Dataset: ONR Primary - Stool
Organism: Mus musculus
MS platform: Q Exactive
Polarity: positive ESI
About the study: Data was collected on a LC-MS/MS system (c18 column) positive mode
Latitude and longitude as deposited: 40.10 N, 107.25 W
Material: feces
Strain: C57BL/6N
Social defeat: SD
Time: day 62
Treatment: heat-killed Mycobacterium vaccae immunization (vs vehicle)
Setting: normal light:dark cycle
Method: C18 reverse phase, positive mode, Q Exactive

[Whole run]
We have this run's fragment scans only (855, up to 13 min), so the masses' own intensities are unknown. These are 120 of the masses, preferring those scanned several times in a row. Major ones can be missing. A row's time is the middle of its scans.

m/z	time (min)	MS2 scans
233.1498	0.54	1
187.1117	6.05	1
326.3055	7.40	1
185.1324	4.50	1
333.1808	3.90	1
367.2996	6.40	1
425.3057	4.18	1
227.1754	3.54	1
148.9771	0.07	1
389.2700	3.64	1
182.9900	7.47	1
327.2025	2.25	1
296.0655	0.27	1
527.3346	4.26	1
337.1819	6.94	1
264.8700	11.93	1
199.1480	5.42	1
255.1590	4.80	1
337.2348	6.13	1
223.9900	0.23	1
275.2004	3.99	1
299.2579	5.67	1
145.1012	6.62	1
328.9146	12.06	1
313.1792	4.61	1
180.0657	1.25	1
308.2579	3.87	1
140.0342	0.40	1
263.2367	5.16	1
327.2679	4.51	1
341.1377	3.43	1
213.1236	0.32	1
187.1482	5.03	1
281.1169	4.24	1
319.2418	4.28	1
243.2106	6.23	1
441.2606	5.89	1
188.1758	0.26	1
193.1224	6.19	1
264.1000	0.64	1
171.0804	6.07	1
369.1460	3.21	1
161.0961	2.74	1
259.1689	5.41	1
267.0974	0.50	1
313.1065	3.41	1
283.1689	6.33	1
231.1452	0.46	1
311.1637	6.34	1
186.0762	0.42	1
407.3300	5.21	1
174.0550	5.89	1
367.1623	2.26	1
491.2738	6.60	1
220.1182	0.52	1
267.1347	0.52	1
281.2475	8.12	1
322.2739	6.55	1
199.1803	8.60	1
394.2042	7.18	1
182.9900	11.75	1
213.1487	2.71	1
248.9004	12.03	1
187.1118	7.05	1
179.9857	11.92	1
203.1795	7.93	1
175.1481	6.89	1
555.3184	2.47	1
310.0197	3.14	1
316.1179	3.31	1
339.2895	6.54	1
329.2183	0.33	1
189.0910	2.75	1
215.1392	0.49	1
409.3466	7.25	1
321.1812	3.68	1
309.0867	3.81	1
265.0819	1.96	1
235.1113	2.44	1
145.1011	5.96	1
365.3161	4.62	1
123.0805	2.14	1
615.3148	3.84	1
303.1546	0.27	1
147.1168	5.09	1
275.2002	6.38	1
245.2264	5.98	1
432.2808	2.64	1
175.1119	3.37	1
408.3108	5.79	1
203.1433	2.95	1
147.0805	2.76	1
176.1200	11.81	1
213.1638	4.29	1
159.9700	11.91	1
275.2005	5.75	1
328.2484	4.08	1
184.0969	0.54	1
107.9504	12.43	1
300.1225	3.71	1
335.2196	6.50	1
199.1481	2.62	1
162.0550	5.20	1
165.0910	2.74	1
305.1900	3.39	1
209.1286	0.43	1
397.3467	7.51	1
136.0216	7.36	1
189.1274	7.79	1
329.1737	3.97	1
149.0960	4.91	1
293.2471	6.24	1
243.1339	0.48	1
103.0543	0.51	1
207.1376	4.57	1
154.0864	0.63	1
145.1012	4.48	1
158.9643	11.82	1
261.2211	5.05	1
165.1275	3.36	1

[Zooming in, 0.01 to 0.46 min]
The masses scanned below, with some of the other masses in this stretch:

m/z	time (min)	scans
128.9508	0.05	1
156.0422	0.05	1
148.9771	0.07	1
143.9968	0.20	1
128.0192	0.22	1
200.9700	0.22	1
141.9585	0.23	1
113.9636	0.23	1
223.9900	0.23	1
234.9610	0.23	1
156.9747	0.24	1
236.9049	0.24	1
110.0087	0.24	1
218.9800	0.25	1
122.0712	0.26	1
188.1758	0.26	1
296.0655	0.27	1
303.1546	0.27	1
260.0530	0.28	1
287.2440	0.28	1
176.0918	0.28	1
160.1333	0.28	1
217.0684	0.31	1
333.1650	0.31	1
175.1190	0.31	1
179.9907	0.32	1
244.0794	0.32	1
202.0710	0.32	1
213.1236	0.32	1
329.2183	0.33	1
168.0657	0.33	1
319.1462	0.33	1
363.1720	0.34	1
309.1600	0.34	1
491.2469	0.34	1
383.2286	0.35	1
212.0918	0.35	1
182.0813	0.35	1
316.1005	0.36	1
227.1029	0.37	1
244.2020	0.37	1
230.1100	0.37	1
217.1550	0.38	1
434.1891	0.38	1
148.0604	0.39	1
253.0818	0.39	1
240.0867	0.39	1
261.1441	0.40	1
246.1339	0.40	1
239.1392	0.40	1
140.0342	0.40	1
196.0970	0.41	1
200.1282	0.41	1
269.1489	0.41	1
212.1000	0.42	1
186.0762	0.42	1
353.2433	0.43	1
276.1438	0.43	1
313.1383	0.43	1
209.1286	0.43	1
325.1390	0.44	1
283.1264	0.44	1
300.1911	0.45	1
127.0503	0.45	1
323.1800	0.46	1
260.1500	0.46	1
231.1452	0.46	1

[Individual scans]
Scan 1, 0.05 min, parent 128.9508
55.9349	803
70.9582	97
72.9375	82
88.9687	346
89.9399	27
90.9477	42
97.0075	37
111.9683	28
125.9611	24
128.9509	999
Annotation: Likely inorganic or metal-containing ion.

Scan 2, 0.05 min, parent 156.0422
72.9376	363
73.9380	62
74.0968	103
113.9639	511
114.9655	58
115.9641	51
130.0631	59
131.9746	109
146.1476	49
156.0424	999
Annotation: Likely inorganic or metal-containing ion. A better scan would help confirm this.

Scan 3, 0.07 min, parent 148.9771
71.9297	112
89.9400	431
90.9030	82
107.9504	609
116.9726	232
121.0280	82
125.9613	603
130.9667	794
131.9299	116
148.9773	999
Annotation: Likely inorganic or metal-containing ion.

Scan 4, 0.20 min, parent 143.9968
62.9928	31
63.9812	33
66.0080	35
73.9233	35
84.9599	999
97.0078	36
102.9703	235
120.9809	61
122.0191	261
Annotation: Likely inorganic or metal-containing ion.

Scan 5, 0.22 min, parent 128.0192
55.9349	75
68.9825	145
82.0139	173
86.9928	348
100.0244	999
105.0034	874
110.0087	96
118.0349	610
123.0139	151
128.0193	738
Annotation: Likely magnesium adduct ion: MgC3H6NO3+.

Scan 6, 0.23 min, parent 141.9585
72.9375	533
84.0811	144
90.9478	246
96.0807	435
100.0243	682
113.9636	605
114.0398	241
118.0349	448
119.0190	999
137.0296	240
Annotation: Likely inorganic or metal-containing ion. A better scan would help confirm this.

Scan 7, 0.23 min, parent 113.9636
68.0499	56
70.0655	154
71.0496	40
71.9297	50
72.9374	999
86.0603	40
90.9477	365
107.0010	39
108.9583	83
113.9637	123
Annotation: Likely iron adduct ion: FeC2H4NO+.

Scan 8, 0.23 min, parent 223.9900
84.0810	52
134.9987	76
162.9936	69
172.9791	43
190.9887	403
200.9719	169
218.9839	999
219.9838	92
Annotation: Likely metal adduct ion.

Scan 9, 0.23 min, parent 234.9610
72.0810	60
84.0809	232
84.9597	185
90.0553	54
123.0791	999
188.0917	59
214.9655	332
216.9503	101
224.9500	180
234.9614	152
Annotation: Likely inorganic or metal-containing ion. A better scan would help confirm this.

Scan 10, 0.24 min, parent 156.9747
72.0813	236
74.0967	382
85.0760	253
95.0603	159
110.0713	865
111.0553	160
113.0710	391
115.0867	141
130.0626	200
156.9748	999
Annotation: Unknown.

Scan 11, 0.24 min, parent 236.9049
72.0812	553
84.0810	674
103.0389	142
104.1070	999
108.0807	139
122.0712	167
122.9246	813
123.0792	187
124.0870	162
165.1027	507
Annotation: Not annotated.

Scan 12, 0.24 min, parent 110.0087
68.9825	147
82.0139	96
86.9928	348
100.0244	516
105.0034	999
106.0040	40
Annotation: Likely magnesium adduct ion: MgC3H4NO2+.

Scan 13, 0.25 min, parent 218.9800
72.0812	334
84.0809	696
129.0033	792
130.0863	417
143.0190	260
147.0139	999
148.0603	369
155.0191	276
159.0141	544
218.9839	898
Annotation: Likely inorganic or metal-containing ion. A better scan would help confirm this.

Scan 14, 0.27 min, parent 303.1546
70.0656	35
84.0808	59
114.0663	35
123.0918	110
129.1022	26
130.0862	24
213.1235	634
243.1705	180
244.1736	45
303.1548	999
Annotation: Tentative composition C13H23N2O6+. A better scan would help confirm this.
Peaks:
m/z 70.0656 C4H8N+
m/z 84.0808 C5H10N+
m/z 123.0918 C7H11N2+ (C6H12O6 lost)
m/z 129.1022 C6H13N2O+ (C7H10O5 lost)
m/z 213.1235 C10H17N2O3+ (C3H6O3 lost)
m/z 303.1548 precursor
Chance of each structure for C13H22N2O6 [M+H]+:
Palythinol, COC1=C(NC(C)CO)CC(O)(CO)CC1=NCC(=O)O: 10%
COC1=C(NCCO)CC(O)(CO)CC1=[N+](C)CC(=O)[O-]: 4%
other: 86%

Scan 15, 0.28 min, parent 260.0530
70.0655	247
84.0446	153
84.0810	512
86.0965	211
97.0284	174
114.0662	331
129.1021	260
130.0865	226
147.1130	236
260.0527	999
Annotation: Tentative composition C6H15NO8P+. The call may need more than this one scan.
Peaks:
m/z 70.0655 C4H8N+ (C2H7O8P lost)
m/z 84.0446 C4H6NO+
m/z 84.0810 C5H10N+ (CH5O8P lost)
m/z 86.0965 C5H12N+ (CH3O8P lost)
m/z 97.0284 C5H5O2+
m/z 130.0865 C6H12NO2+ (H3O6P lost)
m/z 260.0527 precursor
Chance of each structure for C6H14NO8P [M+H]+:
glycero-3-phosphoserine, NC(COP(=O)(O)OCC(O)CO)C(=O)O: 52%
NC(COP(=O)(O)OC(CO)CO)C(=O)O: 3%
other: 45%

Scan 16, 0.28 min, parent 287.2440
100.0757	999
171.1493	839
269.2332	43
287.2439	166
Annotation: Likely N1,N12-Diacetylspermine, CC(=O)NCCCNCCCCNCCCNC(C)=O (C14H30N4O2, [M+H]+). Class: Carboximidic acids and derivatives.
Peaks:
m/z 100.0757 C5H10NO+ (C9H21N3O lost)
m/z 171.1493 C9H19N2O+ (C5H12N2O lost)
m/z 269.2332 C14H29N4O+ (H2O lost)
m/z 287.2439 precursor
Chance of each structure for C14H30N4O2 [M+H]+:
N1,N12-Diacetylspermine, CC(=O)NCCCNCCCCNCCCNC(C)=O: 73%
other: 27%

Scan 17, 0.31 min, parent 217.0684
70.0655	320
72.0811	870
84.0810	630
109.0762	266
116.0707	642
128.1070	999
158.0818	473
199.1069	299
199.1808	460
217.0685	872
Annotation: Small ions: 109.0762 C6H9N2+, 70.0655 C4H8N+. Possible markers: 70.0655 (proline immonium).

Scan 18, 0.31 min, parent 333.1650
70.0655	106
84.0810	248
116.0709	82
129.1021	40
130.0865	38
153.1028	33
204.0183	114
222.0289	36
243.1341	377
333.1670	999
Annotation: Likely formula C14H24N2O7 ([M+H]+, ion C14H25N2O7+). A better scan would help confirm this.
Peaks:
m/z 70.0655 C4H8N+
m/z 84.0810 C5H10N+
m/z 116.0709 C5H10NO2+
m/z 129.1021 C6H13N2O+
m/z 130.0865 C6H12NO2+
m/z 153.1028 C8H13N2O+ (C6H12O6 lost)
m/z 243.1341 C11H19N2O4+ (C3H6O3 lost)
m/z 333.1670 precursor

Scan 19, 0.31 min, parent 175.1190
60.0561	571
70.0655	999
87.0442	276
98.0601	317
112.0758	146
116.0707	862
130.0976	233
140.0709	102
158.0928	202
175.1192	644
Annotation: Ion formula C6H15N4O2+; adduct and structure open. Class: Carboxylic acids and derivatives. May be an in-source fragment.
Peaks:
m/z 70.0655 C4H8N+ (C2H7N3O2 lost)
m/z 87.0442 C4H7O2+ (C2H8N4 lost)
m/z 98.0601 C5H8NO+ (CH7N3O lost)
m/z 116.0707 C5H10NO2+ (CH5N3 lost)
m/z 130.0976 C5H12N3O+ (CH3NO lost)
m/z 158.0928 C6H12N3O2+ (NH3 lost)
m/z 175.1192 precursor

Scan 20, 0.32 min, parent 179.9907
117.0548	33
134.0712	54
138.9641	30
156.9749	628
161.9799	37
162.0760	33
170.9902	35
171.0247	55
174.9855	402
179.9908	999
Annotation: Likely inorganic or metal-containing ion. A better scan would help confirm this.

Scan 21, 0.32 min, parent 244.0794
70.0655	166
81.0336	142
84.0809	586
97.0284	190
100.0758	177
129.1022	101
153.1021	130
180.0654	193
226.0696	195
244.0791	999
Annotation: Likely formula C8H15NO6 ([M+Na]+, ion C8H15NNaO6+).
Peaks:
m/z 70.0655 C4H8N+ (C4H7NaO6 lost)
m/z 81.0336 C5H5O+
m/z 84.0809 C5H10N+ (C3H5NaO6 lost)
m/z 97.0284 C5H5O2+
m/z 100.0758 C5H10NO+ (C3H5NaO5 lost)
m/z 226.0696 C8H13NNaO5+ (H2O lost)
m/z 244.0791 precursor
Chance of each structure for C8H15NO6 [M+Na]+:
N-acetylglucosamine, CC(=O)NC1C(O)OC(CO)C(O)C1O: 28%
N-Acetyl-D-Mannosamine, CC(=O)NC(C=O)C(O)C(O)C(O)CO: 7%
other: 65%

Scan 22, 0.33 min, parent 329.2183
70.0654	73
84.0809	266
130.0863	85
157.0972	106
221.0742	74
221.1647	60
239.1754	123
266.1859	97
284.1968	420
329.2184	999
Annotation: Ion formula C15H29N4O4+; adduct and structure open. Class: Carboxylic acids and derivatives.
Peaks:
m/z 70.0654 C4H8N+
m/z 84.0809 C5H10N+
m/z 130.0863 C6H12NO2+ (C9H17N3O2 lost)
m/z 157.0972 C7H13N2O2+ (C8H16N2O2 lost)
m/z 221.1647 C13H21N2O+ (C2H8N2O3 lost)
m/z 239.1754 C13H23N2O2+ (C2H6N2O2 lost)
m/z 266.1859 C14H24N3O2+ (CH5NO2 lost)
m/z 284.1968 C14H26N3O3+ (CH3NO lost)
m/z 329.2184 precursor
Chance of each structure for C15H28N4O4 [M+H]+:
NC(CCCCN=CCC=NCCCCC(N)C(=O)O)C(=O)O (in silico): 14%
NC(CCCCN1C=CN(CCCCC(N)C(=O)O)C1)C(=O)O: 9%
CC(C=NCCCCC(N)C(=O)O)=NCCCCC(N)C(=O)O (in silico): 5%
other: 72%

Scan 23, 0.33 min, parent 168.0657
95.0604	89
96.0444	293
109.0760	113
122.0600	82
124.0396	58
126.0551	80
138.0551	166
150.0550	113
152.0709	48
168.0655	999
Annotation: Ion formula C8H10NO3+; adduct and structure open.
Peaks:
m/z 96.0444 C5H6NO+ (C3H4O2 lost)
m/z 122.0600 C7H8NO+ (CH2O2 lost)
m/z 124.0396 C6H6NO2+ (C2H4O lost)
m/z 126.0551 C6H8NO2+ (C2H2O lost)
m/z 138.0551 C7H8NO2+ (CH2O lost)
m/z 150.0550 C8H8NO2+ (H2O lost)
m/z 168.0655 precursor

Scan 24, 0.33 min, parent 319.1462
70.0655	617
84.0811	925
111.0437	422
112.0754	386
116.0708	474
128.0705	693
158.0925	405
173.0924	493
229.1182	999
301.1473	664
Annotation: Small ions: 128.0705 C6H10NO2+, 116.0708 C5H10NO2+, 84.0811 C5H10N+, 70.0655 C4H8N+. Possible markers: 84.0811 (lysine or pipecolate immonium), 70.0655 (proline immonium).

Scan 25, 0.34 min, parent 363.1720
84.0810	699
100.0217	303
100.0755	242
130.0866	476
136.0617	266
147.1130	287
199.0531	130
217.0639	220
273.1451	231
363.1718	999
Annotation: Small ions: 147.1130 C6H15N2O2+, 136.0617 C5H6N5+, 130.0866 C6H12NO2+, 100.0755 C5H10NO+, 84.0810 C5H10N+. Possible markers: 136.0617 (protonated adenine), 84.0810 (lysine or pipecolate immonium).

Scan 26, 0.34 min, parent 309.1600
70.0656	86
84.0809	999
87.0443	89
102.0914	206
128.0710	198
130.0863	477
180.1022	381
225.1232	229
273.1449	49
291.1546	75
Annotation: Candidate ion formulas, none certain: C19H21N2O2+, score 0.59. Top candidate: [M+H]+ of C19H20N2O2. Under C19H21N2O2+: peaks explained: 180.1022 C10H14NO2+, 130.0863 C6H12NO2+, 128.0710 C6H10NO2+, 102.0914 C5H12NO+, 87.0443 C4H7O2+, 84.0809 C5H10N+, 70.0656 C4H8N+.

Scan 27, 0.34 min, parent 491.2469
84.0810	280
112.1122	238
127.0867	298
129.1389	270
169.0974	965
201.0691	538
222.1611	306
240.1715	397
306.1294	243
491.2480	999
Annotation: Small ions: 169.0974 C8H13N2O2+, 129.1389 C7H17N2+, 127.0867 C6H11N2O+, 112.1122 C7H14N+, 84.0810 C5H10N+. Possible markers: 84.0810 (lysine or pipecolate immonium).

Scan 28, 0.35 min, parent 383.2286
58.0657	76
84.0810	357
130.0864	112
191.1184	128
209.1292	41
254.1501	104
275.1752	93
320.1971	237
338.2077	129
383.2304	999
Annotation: Likely formula C18H30N4O5 ([M+H]+, ion C18H31N4O5+). Class: Carboxylic acids and derivatives.
Peaks:
m/z 58.0657 C3H8N+
m/z 84.0810 C5H10N+
m/z 130.0864 C6H12NO2+
m/z 191.1184 C11H15N2O+ (C7H16N2O4 lost)
m/z 209.1292 C11H17N2O2+ (C7H14N2O3 lost)
m/z 254.1501 C12H20N3O3+ (C6H11NO2 lost)
m/z 275.1752 C16H23N2O2+ (C2H8N2O3 lost)
m/z 320.1971 C17H26N3O3+ (CH5NO2 lost)
m/z 338.2077 C17H28N3O4+ (CH3NO lost)
m/z 383.2304 precursor

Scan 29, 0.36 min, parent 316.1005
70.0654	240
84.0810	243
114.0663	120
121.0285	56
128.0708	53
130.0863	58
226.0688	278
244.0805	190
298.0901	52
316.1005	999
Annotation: Likely N-Acetylmuramic Acid, CC(=O)NC1C(O)OC(CO)C(O)C1OC(C)C(=O)O (C11H19NO8, [M+Na]+). Class: Organooxygen compounds.
Peaks:
m/z 70.0654 C4H8N+
m/z 84.0810 C5H10N+
m/z 121.0285 C7H5O2+
m/z 128.0708 C6H10NO2+ (C5H9NaO6 lost)
m/z 130.0863 C6H12NO2+ (C5H7NaO6 lost)
m/z 226.0688 C8H13NNaO5+ (C3H6O3 lost)
m/z 298.0901 C11H17NNaO7+ (H2O lost)
m/z 316.1005 precursor
Chance of each structure for C11H19NO8 [M+Na]+:
N-Acetylmuramic Acid, CC(=O)NC1C(O)OC(CO)C(O)C1OC(C)C(=O)O: 85%
other: 15%

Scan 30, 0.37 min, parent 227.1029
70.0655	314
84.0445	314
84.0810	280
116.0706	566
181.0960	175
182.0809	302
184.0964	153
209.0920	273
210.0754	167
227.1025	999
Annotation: Ion formula C10H15N2O4+; adduct and structure open. Class: Carboxylic acids and derivatives.
Peaks:
m/z 70.0655 C4H8N+ (C6H7NO4 lost)
m/z 84.0445 C4H6NO+ (C6H9NO3 lost)
m/z 84.0810 C5H10N+ (C5H5NO4 lost)
m/z 116.0706 C5H10NO2+ (C5H5NO2 lost)
m/z 182.0809 C9H12NO3+ (CH3NO lost)
m/z 184.0964 C9H14NO3+ (HNCO lost)
m/z 209.0920 C10H13N2O3+ (H2O lost)
m/z 210.0754 C10H12NO4+ (NH3 lost)
m/z 227.1025 precursor

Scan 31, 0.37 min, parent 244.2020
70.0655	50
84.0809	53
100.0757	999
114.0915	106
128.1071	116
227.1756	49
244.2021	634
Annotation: Likely formula C12H25N3O2 ([M+H]+, ion C12H26N3O2+). Class: Carboxylic acids and derivatives.
Peaks:
m/z 70.0655 C4H8N+ (C8H18N2O2 lost)
m/z 84.0809 C5H10N+ (C7H16N2O2 lost)
m/z 100.0757 C5H10NO+ (C7H16N2O lost)
m/z 114.0915 C6H12NO+ (C6H14N2O lost)
m/z 128.1071 C7H14NO+ (C5H12N2O lost)
m/z 227.1756 C12H23N2O2+ (NH3 lost)
m/z 244.2021 precursor
Chance of each structure for C12H25N3O2 [M+H]+:
CCC(=O)NCCCCNCCCNC(C)=O (in silico): 17%
CCC(=O)NCCCNCCCCNC(C)=O (in silico): 4%
other: 79%

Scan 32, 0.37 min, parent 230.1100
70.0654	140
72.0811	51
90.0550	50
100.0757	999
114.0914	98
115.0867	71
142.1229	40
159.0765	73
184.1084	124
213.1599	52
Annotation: Small ions: 115.0867 C5H11N2O+, 100.0757 C5H10NO+, 90.0550 C3H8NO2+, 72.0811 C4H10N+, 70.0654 C4H8N+.

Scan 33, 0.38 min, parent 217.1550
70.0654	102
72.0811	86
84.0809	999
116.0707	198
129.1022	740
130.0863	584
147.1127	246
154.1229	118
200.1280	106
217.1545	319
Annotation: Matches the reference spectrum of Lys-C4:0. Formula C10H20N2O3, ion [M+H]+, structure CCCC(=O)NC(CCCCN)C(=O)O. Ambiguous: C4:0 N-Acyl Lysine (CCCC(=O)NCCCCC(N)C(=O)O) fits too.
Peaks:
m/z 70.0654 C4H8N+ (C6H13NO3 lost)
m/z 72.0811 C4H10N+ (C6H11NO3 lost)
m/z 84.0809 C5H10N+ (C5H11NO3 lost)
m/z 116.0707 C5H10NO2+ (C5H11NO lost)
m/z 129.1022 C6H13N2O+ (C4H8O2 lost)
m/z 130.0863 C6H12NO2+ (C4H9NO lost)
m/z 147.1127 C6H15N2O2+ (C4H6O lost)
m/z 154.1229 C9H16NO+ (CH5NO2 lost)
m/z 200.1280 C10H18NO3+ (NH3 lost)
m/z 217.1545 precursor

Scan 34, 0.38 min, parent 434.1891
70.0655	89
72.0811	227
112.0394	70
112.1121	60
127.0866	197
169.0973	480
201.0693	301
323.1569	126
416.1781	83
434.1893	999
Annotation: Likely formula C17H31N5O4S2 ([M+H]+, ion C17H32N5O4S2+). Class: Carboxylic acids and derivatives.
Peaks:
m/z 70.0655 C4H8N+
m/z 72.0811 C4H10N+
m/z 112.0394 C5H6NO2+
m/z 112.1121 C7H14N+
m/z 127.0866 C6H11N2O+
m/z 169.0973 C8H13N2O2+
m/z 323.1569 C12H27N4O2S2+ (C5H5NO2 lost)
m/z 416.1781 C17H30N5O3S2+ (H2O lost)
m/z 434.1893 precursor

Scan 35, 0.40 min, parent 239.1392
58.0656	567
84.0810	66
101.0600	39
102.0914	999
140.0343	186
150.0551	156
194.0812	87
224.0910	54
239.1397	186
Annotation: Likely formula C12H18N2O3 ([M+H]+, ion C12H19N2O3+). A better scan would help confirm this.
Peaks:
m/z 58.0656 C3H8N+ (C9H11NO3 lost)
m/z 84.0810 C5H10N+ (C7H9NO3 lost)
m/z 102.0914 C5H12NO+ (C7H7NO2 lost)
m/z 140.0343 C6H6NO3+ (C6H13N lost)
m/z 150.0551 C8H8NO2+ (C4H11NO lost)
m/z 194.0812 C10H12NO3+ (C2H7N lost)
m/z 239.1397 precursor

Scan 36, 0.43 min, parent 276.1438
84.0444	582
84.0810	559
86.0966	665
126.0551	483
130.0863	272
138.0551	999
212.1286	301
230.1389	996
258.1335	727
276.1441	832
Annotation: Ion formula C12H22NO6+; adduct and structure open.
Peaks:
m/z 84.0444 C4H6NO+ (C8H16O5 lost)
m/z 84.0810 C5H10N+ (C7H12O6 lost)
m/z 86.0966 C5H12N+ (C7H10O6 lost)
m/z 126.0551 C6H8NO2+ (C6H14O4 lost)
m/z 130.0863 C6H12NO2+ (C6H10O4 lost)
m/z 138.0551 C7H8NO2+
m/z 212.1286 C11H18NO3+ (CH2O2 + H2O lost)
m/z 230.1389 C11H20NO4+ (CH2O2 lost)
m/z 258.1335 C12H20NO5+ (H2O lost)
m/z 276.1441 precursor
Chance of each structure for C12H23NO7 [M+H-H2O]+:
CC(C)CC(NC(C=O)C(O)C(O)C(O)CO)C(=O)O: 24%
CC(C)CC(NCC(=O)C(O)C(O)C(O)CO)C(=O)O: 6%
other: 70%

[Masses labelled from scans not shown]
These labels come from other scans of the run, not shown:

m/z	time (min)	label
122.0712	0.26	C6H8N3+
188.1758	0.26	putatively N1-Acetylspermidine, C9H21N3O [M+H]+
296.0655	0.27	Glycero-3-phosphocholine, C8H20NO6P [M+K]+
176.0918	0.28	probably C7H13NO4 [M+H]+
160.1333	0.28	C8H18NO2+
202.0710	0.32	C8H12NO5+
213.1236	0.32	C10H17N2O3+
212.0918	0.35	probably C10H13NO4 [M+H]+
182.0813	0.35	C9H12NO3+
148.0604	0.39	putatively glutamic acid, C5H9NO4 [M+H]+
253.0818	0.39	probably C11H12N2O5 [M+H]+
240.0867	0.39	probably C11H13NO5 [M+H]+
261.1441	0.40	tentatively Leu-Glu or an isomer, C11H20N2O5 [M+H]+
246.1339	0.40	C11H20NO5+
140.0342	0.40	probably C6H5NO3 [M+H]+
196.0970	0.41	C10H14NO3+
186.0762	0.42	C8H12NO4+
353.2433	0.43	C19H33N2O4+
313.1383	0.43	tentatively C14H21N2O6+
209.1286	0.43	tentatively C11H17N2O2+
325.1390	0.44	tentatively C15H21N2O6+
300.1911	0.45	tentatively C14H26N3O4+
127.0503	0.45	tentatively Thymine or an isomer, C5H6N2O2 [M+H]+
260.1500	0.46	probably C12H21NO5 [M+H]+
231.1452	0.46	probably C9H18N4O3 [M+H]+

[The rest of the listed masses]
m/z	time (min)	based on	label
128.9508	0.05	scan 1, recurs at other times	probably an inorganic or metal-containing ion (perhaps background, or a peak's tail)
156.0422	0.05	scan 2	probably an inorganic or metal-containing ion
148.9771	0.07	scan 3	probably an inorganic or metal-containing ion
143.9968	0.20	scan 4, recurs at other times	probably an inorganic or metal-containing ion (perhaps background, or a peak's tail)
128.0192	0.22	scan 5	probably a magnesium adduct ion
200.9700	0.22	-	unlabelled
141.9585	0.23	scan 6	probably an inorganic or metal-containing ion
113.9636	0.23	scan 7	probably an iron adduct ion
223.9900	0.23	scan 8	probably a metal adduct ion
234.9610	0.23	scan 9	probably an inorganic or metal-containing ion
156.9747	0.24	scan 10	unlabelled
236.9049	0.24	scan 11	unlabelled
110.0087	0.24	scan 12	probably a magnesium adduct ion
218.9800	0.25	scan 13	probably an inorganic or metal-containing ion
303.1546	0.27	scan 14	tentatively C13H23N2O6+
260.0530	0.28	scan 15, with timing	tentatively C6H15NO8P+, though it may just be [M+K]+ of the molecule that gives 244.0794 (C8H15NO6)
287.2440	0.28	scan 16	likely N1,N12-Diacetylspermine, C14H30N4O2 [M+H]+
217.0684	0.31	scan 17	unlabelled
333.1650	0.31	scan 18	probably C14H24N2O7 [M+H]+
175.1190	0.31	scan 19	C6H15N4O2+
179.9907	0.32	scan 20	probably an inorganic or metal-containing ion
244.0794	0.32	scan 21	probably C8H15NO6 [M+Na]+
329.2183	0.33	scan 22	C15H29N4O4+
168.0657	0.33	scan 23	C8H10NO3+
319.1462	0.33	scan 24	unlabelled
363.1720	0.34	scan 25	unlabelled
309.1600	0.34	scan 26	unlabelled
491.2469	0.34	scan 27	unlabelled
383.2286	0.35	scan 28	probably C18H30N4O5 [M+H]+
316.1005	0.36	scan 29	likely N-Acetylmuramic Acid, C11H19NO8 [M+Na]+
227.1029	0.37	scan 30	C10H15N2O4+
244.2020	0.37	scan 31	probably C12H25N3O2 [M+H]+
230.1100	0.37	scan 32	unlabelled
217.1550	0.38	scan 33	putatively Lys-C4:0 or an isomer, C10H20N2O3 [M+H]+
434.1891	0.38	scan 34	probably C17H31N5O4S2 [M+H]+
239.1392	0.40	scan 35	probably C12H18N2O3 [M+H]+
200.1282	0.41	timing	probably [M+H-NH3]+ of the molecule that gives 217.1550 (putatively Lys-C4:0 or an isomer)
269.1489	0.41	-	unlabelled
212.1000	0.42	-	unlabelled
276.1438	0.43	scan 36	C12H22NO6+
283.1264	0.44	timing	probably [M+Na]+ of the molecule that gives 261.1441 (tentatively Leu-Glu or an isomer)
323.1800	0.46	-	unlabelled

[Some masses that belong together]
- At 0.38 min, 2 masses probably come from one molecule, putatively Lys-C4:0 or an isomer (C10H20N2O3): 217.1550 [M+H]+ and 200.1282 [M+H-NH3]+.
- At 0.40 min, 2 masses probably come from one molecule, tentatively Leu-Glu or an isomer (C11H20N2O5): 261.1441 [M+H]+ and 283.1264 [M+Na]+.